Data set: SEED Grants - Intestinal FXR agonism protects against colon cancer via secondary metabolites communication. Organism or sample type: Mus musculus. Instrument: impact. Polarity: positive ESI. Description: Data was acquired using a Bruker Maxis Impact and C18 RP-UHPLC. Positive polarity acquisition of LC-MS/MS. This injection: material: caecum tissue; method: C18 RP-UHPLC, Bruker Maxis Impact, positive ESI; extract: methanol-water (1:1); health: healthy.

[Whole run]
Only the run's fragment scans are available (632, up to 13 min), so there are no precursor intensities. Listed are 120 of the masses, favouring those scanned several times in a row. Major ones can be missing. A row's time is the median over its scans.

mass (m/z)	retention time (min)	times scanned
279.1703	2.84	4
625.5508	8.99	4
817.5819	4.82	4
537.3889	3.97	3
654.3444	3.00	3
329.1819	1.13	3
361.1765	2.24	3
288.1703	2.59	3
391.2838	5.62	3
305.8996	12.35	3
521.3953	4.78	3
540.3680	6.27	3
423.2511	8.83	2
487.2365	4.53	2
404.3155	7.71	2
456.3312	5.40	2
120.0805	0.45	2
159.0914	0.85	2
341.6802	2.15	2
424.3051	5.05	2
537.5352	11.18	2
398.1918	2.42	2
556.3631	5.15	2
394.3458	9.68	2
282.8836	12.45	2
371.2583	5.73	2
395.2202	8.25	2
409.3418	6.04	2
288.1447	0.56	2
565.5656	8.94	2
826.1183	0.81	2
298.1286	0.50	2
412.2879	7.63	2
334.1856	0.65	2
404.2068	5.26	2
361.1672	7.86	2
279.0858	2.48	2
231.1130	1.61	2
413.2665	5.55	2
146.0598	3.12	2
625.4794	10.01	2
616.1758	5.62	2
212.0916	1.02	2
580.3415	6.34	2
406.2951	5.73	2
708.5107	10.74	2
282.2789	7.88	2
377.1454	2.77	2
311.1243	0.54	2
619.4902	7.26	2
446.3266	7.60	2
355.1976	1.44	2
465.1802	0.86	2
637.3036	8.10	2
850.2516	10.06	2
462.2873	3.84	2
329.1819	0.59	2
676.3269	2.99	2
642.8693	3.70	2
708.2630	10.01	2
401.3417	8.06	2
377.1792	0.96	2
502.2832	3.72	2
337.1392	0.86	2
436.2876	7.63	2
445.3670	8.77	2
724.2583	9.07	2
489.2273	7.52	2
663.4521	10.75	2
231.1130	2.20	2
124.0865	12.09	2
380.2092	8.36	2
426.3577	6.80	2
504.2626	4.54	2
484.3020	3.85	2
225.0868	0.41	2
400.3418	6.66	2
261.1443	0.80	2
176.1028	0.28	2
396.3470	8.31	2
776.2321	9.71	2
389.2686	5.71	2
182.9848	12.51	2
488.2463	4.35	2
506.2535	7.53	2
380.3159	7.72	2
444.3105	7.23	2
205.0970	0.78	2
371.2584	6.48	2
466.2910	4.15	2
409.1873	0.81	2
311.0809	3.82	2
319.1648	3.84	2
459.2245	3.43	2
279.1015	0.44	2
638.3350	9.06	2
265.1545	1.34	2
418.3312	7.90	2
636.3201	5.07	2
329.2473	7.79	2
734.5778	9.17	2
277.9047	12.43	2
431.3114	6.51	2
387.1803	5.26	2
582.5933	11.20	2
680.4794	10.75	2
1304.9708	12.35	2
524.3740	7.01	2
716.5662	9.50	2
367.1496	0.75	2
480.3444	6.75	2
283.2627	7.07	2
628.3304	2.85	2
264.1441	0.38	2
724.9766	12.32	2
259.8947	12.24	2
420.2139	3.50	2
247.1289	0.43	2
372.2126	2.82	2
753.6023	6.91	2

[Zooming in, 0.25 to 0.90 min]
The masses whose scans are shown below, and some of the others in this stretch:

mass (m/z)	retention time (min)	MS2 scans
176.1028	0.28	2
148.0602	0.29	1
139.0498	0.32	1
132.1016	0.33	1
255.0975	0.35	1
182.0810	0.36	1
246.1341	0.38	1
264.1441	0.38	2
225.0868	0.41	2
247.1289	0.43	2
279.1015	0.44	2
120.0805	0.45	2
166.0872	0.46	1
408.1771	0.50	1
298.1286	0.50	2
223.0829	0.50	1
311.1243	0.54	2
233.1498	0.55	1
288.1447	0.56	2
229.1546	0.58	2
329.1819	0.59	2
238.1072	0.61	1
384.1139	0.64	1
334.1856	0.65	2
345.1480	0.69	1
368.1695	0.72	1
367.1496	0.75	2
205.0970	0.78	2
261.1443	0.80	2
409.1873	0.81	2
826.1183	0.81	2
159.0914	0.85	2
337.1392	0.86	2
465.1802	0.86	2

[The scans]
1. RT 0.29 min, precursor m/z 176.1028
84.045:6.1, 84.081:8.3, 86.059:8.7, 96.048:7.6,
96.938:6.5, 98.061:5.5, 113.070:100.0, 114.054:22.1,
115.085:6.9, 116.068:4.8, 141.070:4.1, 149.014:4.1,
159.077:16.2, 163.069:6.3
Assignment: [M+H]+ of C6H13N3O3, probably Citrulline, NC(=O)NCCCC(N)C(=O)O. Class: Carboxylic acids and derivatives. A better scan would help confirm this.
Candidates for C6H13N3O3 [M+H]+, with the chance of each: Citrulline, NC(=O)NCCCC(N)C(=O)O, p=0.75; something else, p=0.25
Peak assignments: 84.045 = C4H6NO+ (loss of C2H8N2O2); 84.081 = C5H10N+ (loss of CH4N2O3); 86.059 = C4H8NO+ (loss of C2H6N2O2); 113.070 = C5H9N2O+ (loss of CH5NO2); 114.054 = C5H8NO2+ (loss of CH6N2O); 159.077 = C6H11N2O3+ (loss of NH3)

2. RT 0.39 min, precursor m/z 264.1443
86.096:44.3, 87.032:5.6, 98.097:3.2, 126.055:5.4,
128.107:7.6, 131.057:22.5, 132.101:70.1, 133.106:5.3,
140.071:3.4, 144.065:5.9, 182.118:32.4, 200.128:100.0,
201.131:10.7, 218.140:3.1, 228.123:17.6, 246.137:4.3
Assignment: Likely formula C11H21NO6 ([M+H]+, ion C11H22NO6+). Class: Carboxylic acids and derivatives.
Candidates for C11H21NO6 [M+H]+, with the chance of each: CC(C)CC(NCC(=O)C(O)C(O)CO)C(=O)O, p=0.19; CC(C)CC(NCC1(O)OCC(O)C1O)C(=O)O (in silico), p=0.16; something else, p=0.65
Peak assignments: 86.096 = C5H12N+; 126.055 = C6H8NO2+; 128.107 = C7H14NO+; 132.101 = C6H14NO2+; 144.065 = C6H10NO3+; 182.118 = C10H16NO2+; 200.128 = C10H18NO3+ (loss of CH2O2 + H2O); 228.123 = C11H18NO4+ (loss of 2 H2O)

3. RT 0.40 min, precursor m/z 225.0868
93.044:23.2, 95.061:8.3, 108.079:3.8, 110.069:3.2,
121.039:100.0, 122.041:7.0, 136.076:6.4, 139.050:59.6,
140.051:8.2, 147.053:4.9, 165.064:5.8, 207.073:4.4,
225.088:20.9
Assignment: Likely formula C10H12N2O4 ([M+H]+, ion C10H13N2O4+).
Candidates for C10H12N2O4 [M+H]+, with the chance of each: CC(CC(=O)O)OC(=O)C=Cc1c[nH]cn1 (in silico), p=0.16; 3-[1-(1-acetyloxyethyl)imidazol-4-yl]prop-2-enoic acid, CC(=O)OC(C)n1cnc(C=CC(=O)O)c1, p=0.07; O=C(O)CCCOC(=O)C=Cc1c[nH]cn1 (in silico), p=0.03; something else, p=0.74
Peak assignments: 93.044 = C5H5N2+; 121.039 = C6H5N2O+; 136.076 = C8H10NO+ (loss of C2H3NO3); 139.050 = C6H7N2O2+ (loss of C4H6O2); 225.088 = precursor

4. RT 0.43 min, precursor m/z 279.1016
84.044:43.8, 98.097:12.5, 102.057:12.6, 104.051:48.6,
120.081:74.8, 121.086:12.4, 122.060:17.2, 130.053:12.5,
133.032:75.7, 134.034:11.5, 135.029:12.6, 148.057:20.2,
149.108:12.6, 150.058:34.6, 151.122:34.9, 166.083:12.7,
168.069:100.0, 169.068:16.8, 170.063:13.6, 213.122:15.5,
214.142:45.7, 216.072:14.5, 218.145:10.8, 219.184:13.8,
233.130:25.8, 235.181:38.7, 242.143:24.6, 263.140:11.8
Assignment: Tentatively gamma-Glutamylmethionine, CSCCC(NC(=O)CCC(N)C(=O)O)C(=O)O (C10H18N2O5S, [M+H]+). Class: Carboxylic acids and derivatives.
Candidates for C10H18N2O5S [M+H]+, with the chance of each: gamma-Glutamylmethionine, CSCCC(NC(=O)CCC(N)C(=O)O)C(=O)O, p=0.52; something else, p=0.48
Peak assignments: 84.044 = C4H6NO+; 98.097 = C6H12N+; 120.081 = C8H10N+; 122.060 = C7H8NO+; 130.053 = C8H6N2+•; 133.032 = C5H9O2S+; 135.029 = C4H7O5+; 149.108 = C9H13N2+; 150.058 = C5H12NO2S+; 168.069 = C5H14NO3S+; 169.068 = C9H13OS+; 170.063 = C8H12NOS+

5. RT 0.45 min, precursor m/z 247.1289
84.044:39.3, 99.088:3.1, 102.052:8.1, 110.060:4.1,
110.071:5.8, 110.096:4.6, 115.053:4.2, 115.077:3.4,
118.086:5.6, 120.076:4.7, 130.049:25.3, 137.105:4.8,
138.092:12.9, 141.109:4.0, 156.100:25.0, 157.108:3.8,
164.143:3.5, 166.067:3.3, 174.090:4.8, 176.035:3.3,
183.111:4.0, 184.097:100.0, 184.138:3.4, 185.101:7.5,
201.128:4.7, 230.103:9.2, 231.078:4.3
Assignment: Likely formula C10H18N2O5 ([M+H]+, ion C10H19N2O5+). Class: Carboxylic acids and derivatives.
Candidates for C10H18N2O5 [M+H]+, with the chance of each: gamma-glutamylvaline, CC(C)C(NC(=O)CCC(N)C(=O)O)C(=O)O, p=0.45; 2-amino-5-[[(1S)-1-carboxybutyl]amino]-5-oxopentanoic acid, CCCC(NC(=O)CCC(N)C(=O)O)C(=O)O, p=0.05; something else, p=0.50
Peak assignments: 84.044 = C4H6NO+; 110.060 = C6H8NO+; 110.096 = C7H12N+; 118.086 = C5H12NO2+; 130.049 = C5H8NO3+; 138.092 = C8H12NO+; 184.097 = C9H14NO3+ (loss of CH5NO2); 230.103 = C10H16NO5+ (loss of NH3)

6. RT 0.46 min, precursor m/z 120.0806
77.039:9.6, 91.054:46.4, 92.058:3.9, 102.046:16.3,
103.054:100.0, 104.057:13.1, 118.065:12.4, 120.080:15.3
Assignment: Composition C8H10N+; not identified further. Possibly formed in the source.
Peak assignments: 77.039 = C6H5+ (loss of C2H5N); 91.054 = C7H7+ (loss of CH3N); 102.046 = C8H6+•; 103.054 = C8H7+ (loss of NH3); 120.080 = precursor

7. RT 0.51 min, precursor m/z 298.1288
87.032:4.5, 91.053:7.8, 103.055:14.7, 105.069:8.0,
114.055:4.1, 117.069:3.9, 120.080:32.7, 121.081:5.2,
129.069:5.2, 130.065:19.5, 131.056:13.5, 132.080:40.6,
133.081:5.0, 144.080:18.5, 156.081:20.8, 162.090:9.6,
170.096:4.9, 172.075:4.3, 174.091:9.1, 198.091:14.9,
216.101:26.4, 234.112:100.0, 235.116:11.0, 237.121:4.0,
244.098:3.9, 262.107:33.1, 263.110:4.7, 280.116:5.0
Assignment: Likely formula C14H19NO6 ([M+H]+, ion C14H20NO6+). Class: Carboxylic acids and derivatives.
Candidates for C14H19NO6 [M+H]+, with the chance of each: O=C(O)C(Cc1ccccc1)NCC1(O)OCC(O)C1O, p=0.28; O=CC(NC(Cc1ccccc1)C(=O)O)C(O)C(O)CO (in silico), p=0.05; O=C(O)C(Cc1ccccc1)N=CC(O)C(O)C(O)CO (in silico), p=0.03; something else, p=0.64
Peak assignments: 91.053 = C7H7+; 103.055 = C8H7+; 105.069 = C8H9+; 114.055 = C5H8NO2+; 120.080 = C8H10N+; 129.069 = C10H9+; 130.065 = C9H8N+; 132.080 = C9H10N+; 144.080 = C10H10N+; 156.081 = C11H10N+; 162.090 = C10H12NO+; 170.096 = C12H12N+; 172.075 = C11H10NO+; 174.091 = C11H12NO+; 198.091 = C13H12NO+; 216.101 = C13H14NO2+; 234.112 = C13H16NO3+ (loss of CH2O2 + H2O); 262.107 = C14H16NO4+ (loss of 2 H2O)

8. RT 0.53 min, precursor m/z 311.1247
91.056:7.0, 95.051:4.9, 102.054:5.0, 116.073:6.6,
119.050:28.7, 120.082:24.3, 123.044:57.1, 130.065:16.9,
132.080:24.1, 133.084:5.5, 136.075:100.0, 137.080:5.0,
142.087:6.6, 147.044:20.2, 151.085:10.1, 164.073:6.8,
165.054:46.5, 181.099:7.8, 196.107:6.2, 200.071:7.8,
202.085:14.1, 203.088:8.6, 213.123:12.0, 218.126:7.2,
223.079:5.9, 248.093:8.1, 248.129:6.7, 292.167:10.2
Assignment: [M+H]+ of C14H18N2O6, probably Glutamyltyrosine, NC(CCC(=O)NC(Cc1ccc(O)cc1)C(=O)O)C(=O)O. Class: Carboxylic acids and derivatives.
Candidates for C14H18N2O6 [M+H]+, with the chance of each: Glutamyltyrosine, NC(CCC(=O)NC(Cc1ccc(O)cc1)C(=O)O)C(=O)O, p=0.86; something else, p=0.14
Peak assignments: 119.050 = C8H7O+; 123.044 = C7H7O2+; 130.065 = C9H8N+; 132.080 = C9H10N+; 136.075 = C8H10NO+ tyrosine immonium; 147.044 = C9H7O2+; 151.085 = C8H11N2O+; 165.054 = C9H9O3+ (*C(Cc1ccc(O)cc1)C(=O)O); 202.085 = C12H12NO2+; 213.123 = C10H17N2O3+ (loss of C4H2O3)

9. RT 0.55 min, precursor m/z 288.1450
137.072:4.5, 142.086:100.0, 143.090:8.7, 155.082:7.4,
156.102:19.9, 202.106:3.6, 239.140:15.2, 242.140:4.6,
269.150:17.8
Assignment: Best ion formula, uncertain: C13H22NO6+. A better scan would help confirm this.
Peak assignments: 142.086 = C7H12NO2+; 156.102 = C8H14NO2+

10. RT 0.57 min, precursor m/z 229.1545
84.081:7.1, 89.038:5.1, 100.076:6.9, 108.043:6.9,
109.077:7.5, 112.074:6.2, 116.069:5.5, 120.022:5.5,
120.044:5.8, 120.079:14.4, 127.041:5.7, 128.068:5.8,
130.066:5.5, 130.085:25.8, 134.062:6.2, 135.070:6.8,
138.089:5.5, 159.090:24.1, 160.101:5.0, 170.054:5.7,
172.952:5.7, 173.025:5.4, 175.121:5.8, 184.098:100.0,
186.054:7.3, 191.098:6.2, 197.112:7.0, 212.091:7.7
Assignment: Best ion formula, uncertain: C11H21N2O3+.

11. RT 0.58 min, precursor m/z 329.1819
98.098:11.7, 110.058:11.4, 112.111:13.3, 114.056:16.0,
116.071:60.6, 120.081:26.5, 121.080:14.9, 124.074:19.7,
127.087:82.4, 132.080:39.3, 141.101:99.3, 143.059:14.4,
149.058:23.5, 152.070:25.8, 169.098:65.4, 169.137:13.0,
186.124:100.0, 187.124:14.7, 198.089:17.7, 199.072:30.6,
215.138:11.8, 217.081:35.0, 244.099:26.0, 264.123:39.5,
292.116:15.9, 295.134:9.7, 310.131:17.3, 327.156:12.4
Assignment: Best ion formula, uncertain: C14H25N4O5+. The call may need more than this one scan.
Candidates for C14H24N4O5 [M+H]+, with the chance of each: Val-Asn-Pro, CC(C)C(N)C(=O)NC(CC(N)=O)C(=O)N1CCCC1C(=O)O, p=0.19; something else, p=0.81
Peak assignments: 110.058 = C4H6N4+•; 112.111 = C7H14N+; 116.071 = C5H10NO2+; 120.081 = C8H10N+; 124.074 = C5H8N4+•; 127.087 = C6H11N2O+; 132.080 = C9H10N+; 141.101 = C7H13N2O+; 143.059 = C9H7N2+; 149.058 = C7H7N3O+•; 152.070 = C8H10NO2+; 169.098 = C8H13N2O2+; 187.124 = C12H15N2+; 198.089 = C11H10N4+•; 215.138 = C10H19N2O3+; 217.081 = C8H13N2O5+

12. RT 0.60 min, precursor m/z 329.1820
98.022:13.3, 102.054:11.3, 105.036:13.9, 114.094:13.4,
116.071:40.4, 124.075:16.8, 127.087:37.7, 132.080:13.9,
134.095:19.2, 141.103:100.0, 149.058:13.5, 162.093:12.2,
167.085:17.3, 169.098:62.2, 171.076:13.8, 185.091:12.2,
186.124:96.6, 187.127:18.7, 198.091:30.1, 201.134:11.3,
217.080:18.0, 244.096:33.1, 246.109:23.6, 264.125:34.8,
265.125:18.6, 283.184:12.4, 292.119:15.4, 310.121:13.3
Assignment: Best ion formula, uncertain: C14H25N4O5+. The call may need more than this one scan.
Candidates for C14H24N4O5 [M+H]+, with the chance of each: Val-Asn-Pro, CC(C)C(N)C(=O)NC(CC(N)=O)C(=O)N1CCCC1C(=O)O, p=0.22; something else, p=0.78
Peak assignments: 116.071 = C5H10NO2+; 124.075 = C7H10NO+; 127.087 = C6H11N2O+; 132.080 = C9H10N+; 141.103 = C7H13N2O+; 149.058 = C7H7N3O+•; 169.098 = C8H13N2O2+; 171.076 = C7H11N2O3+; 185.091 = C8H13N2O3+; 186.124 = C8H16N3O2+; 198.091 = C13H12NO+; 201.134 = C8H17N4O2+; 246.109 = C9H16N3O5+ (loss of C5H9N)

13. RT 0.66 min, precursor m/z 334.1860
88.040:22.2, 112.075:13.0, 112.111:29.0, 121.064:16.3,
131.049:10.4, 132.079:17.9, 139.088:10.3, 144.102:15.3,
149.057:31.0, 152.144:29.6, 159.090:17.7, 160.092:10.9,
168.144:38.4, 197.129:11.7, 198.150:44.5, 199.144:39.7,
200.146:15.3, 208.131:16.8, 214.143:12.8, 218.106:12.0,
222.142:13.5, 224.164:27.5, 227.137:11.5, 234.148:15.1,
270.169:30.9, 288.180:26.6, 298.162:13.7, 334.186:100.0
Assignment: Composition C15H28NO7+; not identified further. A better scan would help confirm this.

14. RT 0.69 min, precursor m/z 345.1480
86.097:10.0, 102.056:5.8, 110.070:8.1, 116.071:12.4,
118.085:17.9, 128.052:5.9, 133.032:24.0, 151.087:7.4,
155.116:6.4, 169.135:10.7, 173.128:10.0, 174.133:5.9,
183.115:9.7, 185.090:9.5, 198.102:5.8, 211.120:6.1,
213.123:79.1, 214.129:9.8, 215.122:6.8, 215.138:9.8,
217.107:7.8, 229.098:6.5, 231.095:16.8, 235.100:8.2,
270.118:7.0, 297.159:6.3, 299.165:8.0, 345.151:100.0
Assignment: Fragments with one fitting formula: 151.087 C8H11N2O+, 116.071 C5H10NO2+.

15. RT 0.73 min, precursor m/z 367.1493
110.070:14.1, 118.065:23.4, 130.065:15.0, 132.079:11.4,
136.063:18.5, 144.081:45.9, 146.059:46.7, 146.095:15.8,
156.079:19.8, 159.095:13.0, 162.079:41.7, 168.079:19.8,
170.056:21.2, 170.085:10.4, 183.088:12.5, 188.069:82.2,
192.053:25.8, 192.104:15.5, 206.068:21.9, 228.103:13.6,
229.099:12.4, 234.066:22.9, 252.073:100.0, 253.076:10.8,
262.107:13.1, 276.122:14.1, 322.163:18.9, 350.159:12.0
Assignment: [M+H]+ of C17H22N2O7; probably 1-beta-D-Glucopyranosyl-L-tryptophan, NC(Cc1cn(C2OC(CO)C(O)C(O)C2O)c2ccccc12)C(=O)O or a near isomer.
Candidates for C17H22N2O7 [M+H]+, with the chance of each: 1-beta-D-Glucopyranosyl-L-tryptophan, NC(Cc1cn(C2OC(CO)C(O)C(O)C2O)c2ccccc12)C(=O)O, p=0.45; Tryptophan 2-C-mannoside, NC(Cc1c(C2OC(CO)C(O)C(O)C2O)[nH]c2ccccc12)C(=O)O, p=0.09; NC(Cc1c[nH]c2ccccc12)C(=O)OC1C(O)OC(CO)C(O)C1O, p=0.04; something else, p=0.42
Peak assignments: 118.065 = C8H8N+; 130.065 = C9H8N+; 136.063 = C7H8N2O+•; 144.081 = C10H10N+; 146.059 = C9H8NO+; 162.079 = C9H10N2O+•; 170.056 = C8H10O4+•; 183.088 = C9H13NO3+•; 188.069 = C11H10NO2+; 192.053 = C9H8N2O3+•; 206.068 = C10H10N2O3+•; 234.066 = C16H10O2+•; 252.073 = C11H12N2O5+•; 262.107 = C14H16NO4+; 276.122 = C15H18NO4+ (loss of C2H5NO3)

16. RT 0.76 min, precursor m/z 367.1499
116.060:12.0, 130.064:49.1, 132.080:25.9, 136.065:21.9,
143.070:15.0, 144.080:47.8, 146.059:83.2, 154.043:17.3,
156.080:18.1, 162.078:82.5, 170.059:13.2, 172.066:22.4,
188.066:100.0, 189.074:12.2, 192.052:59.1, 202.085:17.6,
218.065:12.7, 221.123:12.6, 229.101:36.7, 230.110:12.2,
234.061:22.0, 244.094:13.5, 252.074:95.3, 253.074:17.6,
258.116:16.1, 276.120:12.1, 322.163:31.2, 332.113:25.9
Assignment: Composition C17H23N2O7+; not identified further.
Peak assignments: 130.064 = C9H8N+; 132.080 = C9H10N+; 143.070 = C7H11O3+; 144.080 = C10H10N+; 146.059 = C9H8NO+; 156.080 = C11H10N+; 162.078 = C9H10N2O+•; 170.059 = C11H8NO+; 192.052 = C9H8N2O3+•; 218.065 = C8H12NO6+; 234.061 = C8H12NO7+; 244.094 = C11H16O6+•; 252.074 = C11H12N2O5+•; 332.113 = C17H18NO6+ (loss of H2O + NH3)

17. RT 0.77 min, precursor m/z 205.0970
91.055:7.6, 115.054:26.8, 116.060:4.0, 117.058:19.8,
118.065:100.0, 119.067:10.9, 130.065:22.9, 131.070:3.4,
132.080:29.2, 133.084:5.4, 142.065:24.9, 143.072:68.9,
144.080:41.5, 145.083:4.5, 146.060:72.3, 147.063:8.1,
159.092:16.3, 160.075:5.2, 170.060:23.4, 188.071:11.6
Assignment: Tryptophan, C11H12N2O2, [M+H]+, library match (level 2). SMILES OC(=O)C(N)Cc1c[nH]c2ccccc12. (Indoles and derivatives).
Peak assignments: 91.055 = C7H7+; 115.054 = C9H7+ (loss of C2H6N2O2); 117.058 = C8H7N+•; 118.065 = C8H8N+ (*c1c[nH]c2ccccc12); 130.065 = C9H8N+ indolylmethyl (quinolinium); 132.080 = C9H10N+ (*Cc1c[nH]c2ccccc12); 142.065 = C10H8N+ (loss of CH5NO2); 143.072 = C10H9N+•; 146.060 = C9H8NO+ (loss of C2H5NO); 159.092 = C10H11N2+ tryptophan immonium; 170.060 = C11H8NO+ (loss of H2O + NH3); 188.071 = C11H10NO2+ (loss of NH3)

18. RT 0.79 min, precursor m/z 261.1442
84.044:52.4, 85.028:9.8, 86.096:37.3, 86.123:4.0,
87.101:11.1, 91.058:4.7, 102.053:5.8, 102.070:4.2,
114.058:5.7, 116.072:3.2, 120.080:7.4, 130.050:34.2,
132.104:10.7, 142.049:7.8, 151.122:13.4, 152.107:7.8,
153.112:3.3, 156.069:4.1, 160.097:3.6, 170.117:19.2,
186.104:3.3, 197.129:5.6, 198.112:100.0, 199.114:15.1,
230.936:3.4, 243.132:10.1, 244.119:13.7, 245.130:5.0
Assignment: [M+H]+ of C11H20N2O5; probably gamma-Glutamylleucine, CC(C)CC(NC(=O)CCC(N)C(=O)O)C(=O)O or a near isomer. Class: Carboxylic acids and derivatives.
Candidates for C11H20N2O5 [M+H]+, with the chance of each: gamma-Glutamylleucine, CC(C)CC(NC(=O)CCC(N)C(=O)O)C(=O)O, p=0.45; gamma-Glu-Ile, CCC(C)C(NC(=O)CCC(N)C(=O)O)C(=O)O, p=0.05; CC(C)CC(NC(CCC(N)=O)C(=O)O)C(=O)O, p=0.04; Glu-Leu, CC(C)CC(NC(=O)C(N)CCC(=O)O)C(=O)O, p=0.03; something else, p=0.43
Peak assignments: 84.044 = C4H6NO+; 85.028 = C4H5O2+; 86.096 = C5H12N+; 120.080 = C8H10N+; 130.050 = C5H8NO3+; 142.049 = C6H8NO3+; 151.122 = C9H15N2+; 152.107 = C9H14NO+; 170.117 = C9H16NO2+ (loss of C2H5NO3); 198.112 = C10H16NO3+ (loss of CH5NO2)

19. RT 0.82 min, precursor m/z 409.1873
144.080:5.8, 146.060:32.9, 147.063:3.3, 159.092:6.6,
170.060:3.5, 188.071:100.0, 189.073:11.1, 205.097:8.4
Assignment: Composition C22H25N4O4+; not identified further. Class: Indoles and derivatives.
Peak assignments: 144.080 = C10H10N+; 146.060 = C9H8NO+; 159.092 = C10H11N2+; 188.071 = C11H10NO2+; 205.097 = C11H13N2O2+

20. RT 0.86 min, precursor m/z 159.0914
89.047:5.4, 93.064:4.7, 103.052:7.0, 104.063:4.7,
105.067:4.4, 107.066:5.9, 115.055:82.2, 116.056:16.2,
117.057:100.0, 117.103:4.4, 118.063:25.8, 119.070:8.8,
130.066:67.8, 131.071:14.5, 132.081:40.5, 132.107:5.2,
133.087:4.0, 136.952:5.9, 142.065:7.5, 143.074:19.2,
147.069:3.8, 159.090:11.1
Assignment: Likely formula C10H10N2 ([M+H]+, ion C10H11N2+). Class: Indoles and derivatives. A better scan would help confirm this.
Candidates for C10H10N2 [M+H]+, with the chance of each: 1,2,3,4-tetrahydropyrrolo[2,3-b]indole, c1ccc2c3c([nH]c2c1)NCC3, p=0.35; 3-(aziridin-2-yl)-1H-indole, c1ccc2c(C3CN3)c[nH]c2c1, p=0.13; 2-(1H-indol-3-yl)ethanimine, N=CCc1c[nH]c2ccccc12, p=0.07; something else, p=0.45
Peak assignments: 115.055 = C9H7+ (loss of CH4N2); 117.057 = C8H7N+•; 132.081 = C9H10N+ (loss of HCN); 142.065 = C10H8N+ (loss of NH3); 159.090 = precursor

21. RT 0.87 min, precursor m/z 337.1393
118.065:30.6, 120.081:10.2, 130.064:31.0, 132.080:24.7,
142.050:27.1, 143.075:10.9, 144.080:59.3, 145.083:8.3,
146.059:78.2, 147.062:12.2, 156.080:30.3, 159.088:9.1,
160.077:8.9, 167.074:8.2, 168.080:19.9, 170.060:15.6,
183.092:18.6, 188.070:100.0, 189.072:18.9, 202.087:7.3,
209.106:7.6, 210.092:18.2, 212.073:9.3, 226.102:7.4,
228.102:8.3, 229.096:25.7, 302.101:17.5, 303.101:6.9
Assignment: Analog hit: 1-beta-D-Glucopyranosyl-L-tryptophan | NC(Cc1cn(C2OC(CO)C(O)C(O)C2O)c2ccccc12)C(=O)O | [M+H]+ | delta -30.0106 | -CH2O. So [M+H]+ of C16H20N2O6. The formula is firmer than the structure.
Peak assignments: 118.065 = C8H8N+; 130.064 = C9H8N+; 132.080 = C9H10N+; 142.050 = C6H8NO3+; 144.080 = C10H10N+; 146.059 = C9H8NO+; 156.080 = C11H10N+; 168.080 = C12H10N+; 170.060 = C11H8NO+; 183.092 = C12H11N2+; 188.070 = C11H10NO2+; 210.092 = C14H12NO+; 228.102 = C14H14NO2+; 229.096 = C13H13N2O2+; 302.101 = C16H16NO5+ (loss of H2O + NH3)

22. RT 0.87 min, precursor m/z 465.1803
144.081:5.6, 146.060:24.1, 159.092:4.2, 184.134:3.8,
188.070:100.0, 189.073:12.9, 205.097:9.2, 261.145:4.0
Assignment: Best ion formula, uncertain: C21H29N4O6S+.
Candidates for C21H28N4O6S [M+H]+, with the chance of each: CSCCC(NC(=O)C(N)CCC(=O)O)C(=O)NC(Cc1c[nH]c2ccccc12)C(=O)O, p=0.15; CSCCC(N)C(=O)NC(CCC(=O)O)C(=O)NC(Cc1c[nH]c2ccccc12)C(=O)O, p=0.10; something else, p=0.75
Peak assignments: 144.081 = C10H10N+; 146.060 = C9H8NO+; 159.092 = C10H11N2+; 188.070 = C11H10NO2+; 205.097 = C11H13N2O2+

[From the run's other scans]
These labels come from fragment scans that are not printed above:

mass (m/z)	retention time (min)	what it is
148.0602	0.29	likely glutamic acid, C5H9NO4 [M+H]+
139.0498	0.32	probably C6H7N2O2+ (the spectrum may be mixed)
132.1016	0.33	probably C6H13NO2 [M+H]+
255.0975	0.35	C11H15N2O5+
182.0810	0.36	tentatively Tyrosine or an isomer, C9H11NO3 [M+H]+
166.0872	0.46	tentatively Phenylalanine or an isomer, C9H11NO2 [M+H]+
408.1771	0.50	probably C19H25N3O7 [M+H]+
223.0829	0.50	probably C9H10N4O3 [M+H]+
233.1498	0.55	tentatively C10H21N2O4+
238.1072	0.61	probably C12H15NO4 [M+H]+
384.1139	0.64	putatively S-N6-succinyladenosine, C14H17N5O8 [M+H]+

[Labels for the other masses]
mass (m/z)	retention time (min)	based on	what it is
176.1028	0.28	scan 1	likely Citrulline, C6H13N3O3 [M+H]+
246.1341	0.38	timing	probably [M+H-H2O]+ of the molecule that gives 264.1441 (C11H21NO6)
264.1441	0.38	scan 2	probably C11H21NO6 [M+H]+
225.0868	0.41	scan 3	probably C10H12N2O4 [M+H]+
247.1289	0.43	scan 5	probably C10H18N2O5 [M+H]+
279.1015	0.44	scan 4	tentatively gamma-Glutamylmethionine, C10H18N2O5S [M+H]+
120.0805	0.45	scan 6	C8H10N+
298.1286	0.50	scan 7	probably C14H19NO6 [M+H]+
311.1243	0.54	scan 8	likely Glutamyltyrosine, C14H18N2O6 [M+H]+
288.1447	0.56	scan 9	tentatively C13H22NO6+
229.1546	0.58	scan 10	tentatively C11H21N2O3+
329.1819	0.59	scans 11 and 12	tentatively C14H25N4O5+
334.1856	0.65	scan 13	probably C15H28NO7+
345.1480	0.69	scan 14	no label
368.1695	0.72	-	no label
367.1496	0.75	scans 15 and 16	likely 1-beta-D-Glucopyranosyl-L-tryptophan or an isomer, C17H22N2O7 [M+H]+
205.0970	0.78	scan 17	putatively Tryptophan, C11H12N2O2 [M+H]+
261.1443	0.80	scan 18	likely gamma-Glutamylleucine or an isomer, C11H20N2O5 [M+H]+
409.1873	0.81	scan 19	C22H25N4O4+
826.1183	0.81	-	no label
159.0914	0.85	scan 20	probably C10H10N2 [M+H]+
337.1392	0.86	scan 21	probably C16H20N2O6 [M+H]+
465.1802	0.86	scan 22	tentatively C21H29N4O6S+

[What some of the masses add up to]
- At 0.38 min, 2 masses probably come from one molecule, C11H21NO6: 264.1441 [M+H]+ and 246.1341 [M+H-H2O]+.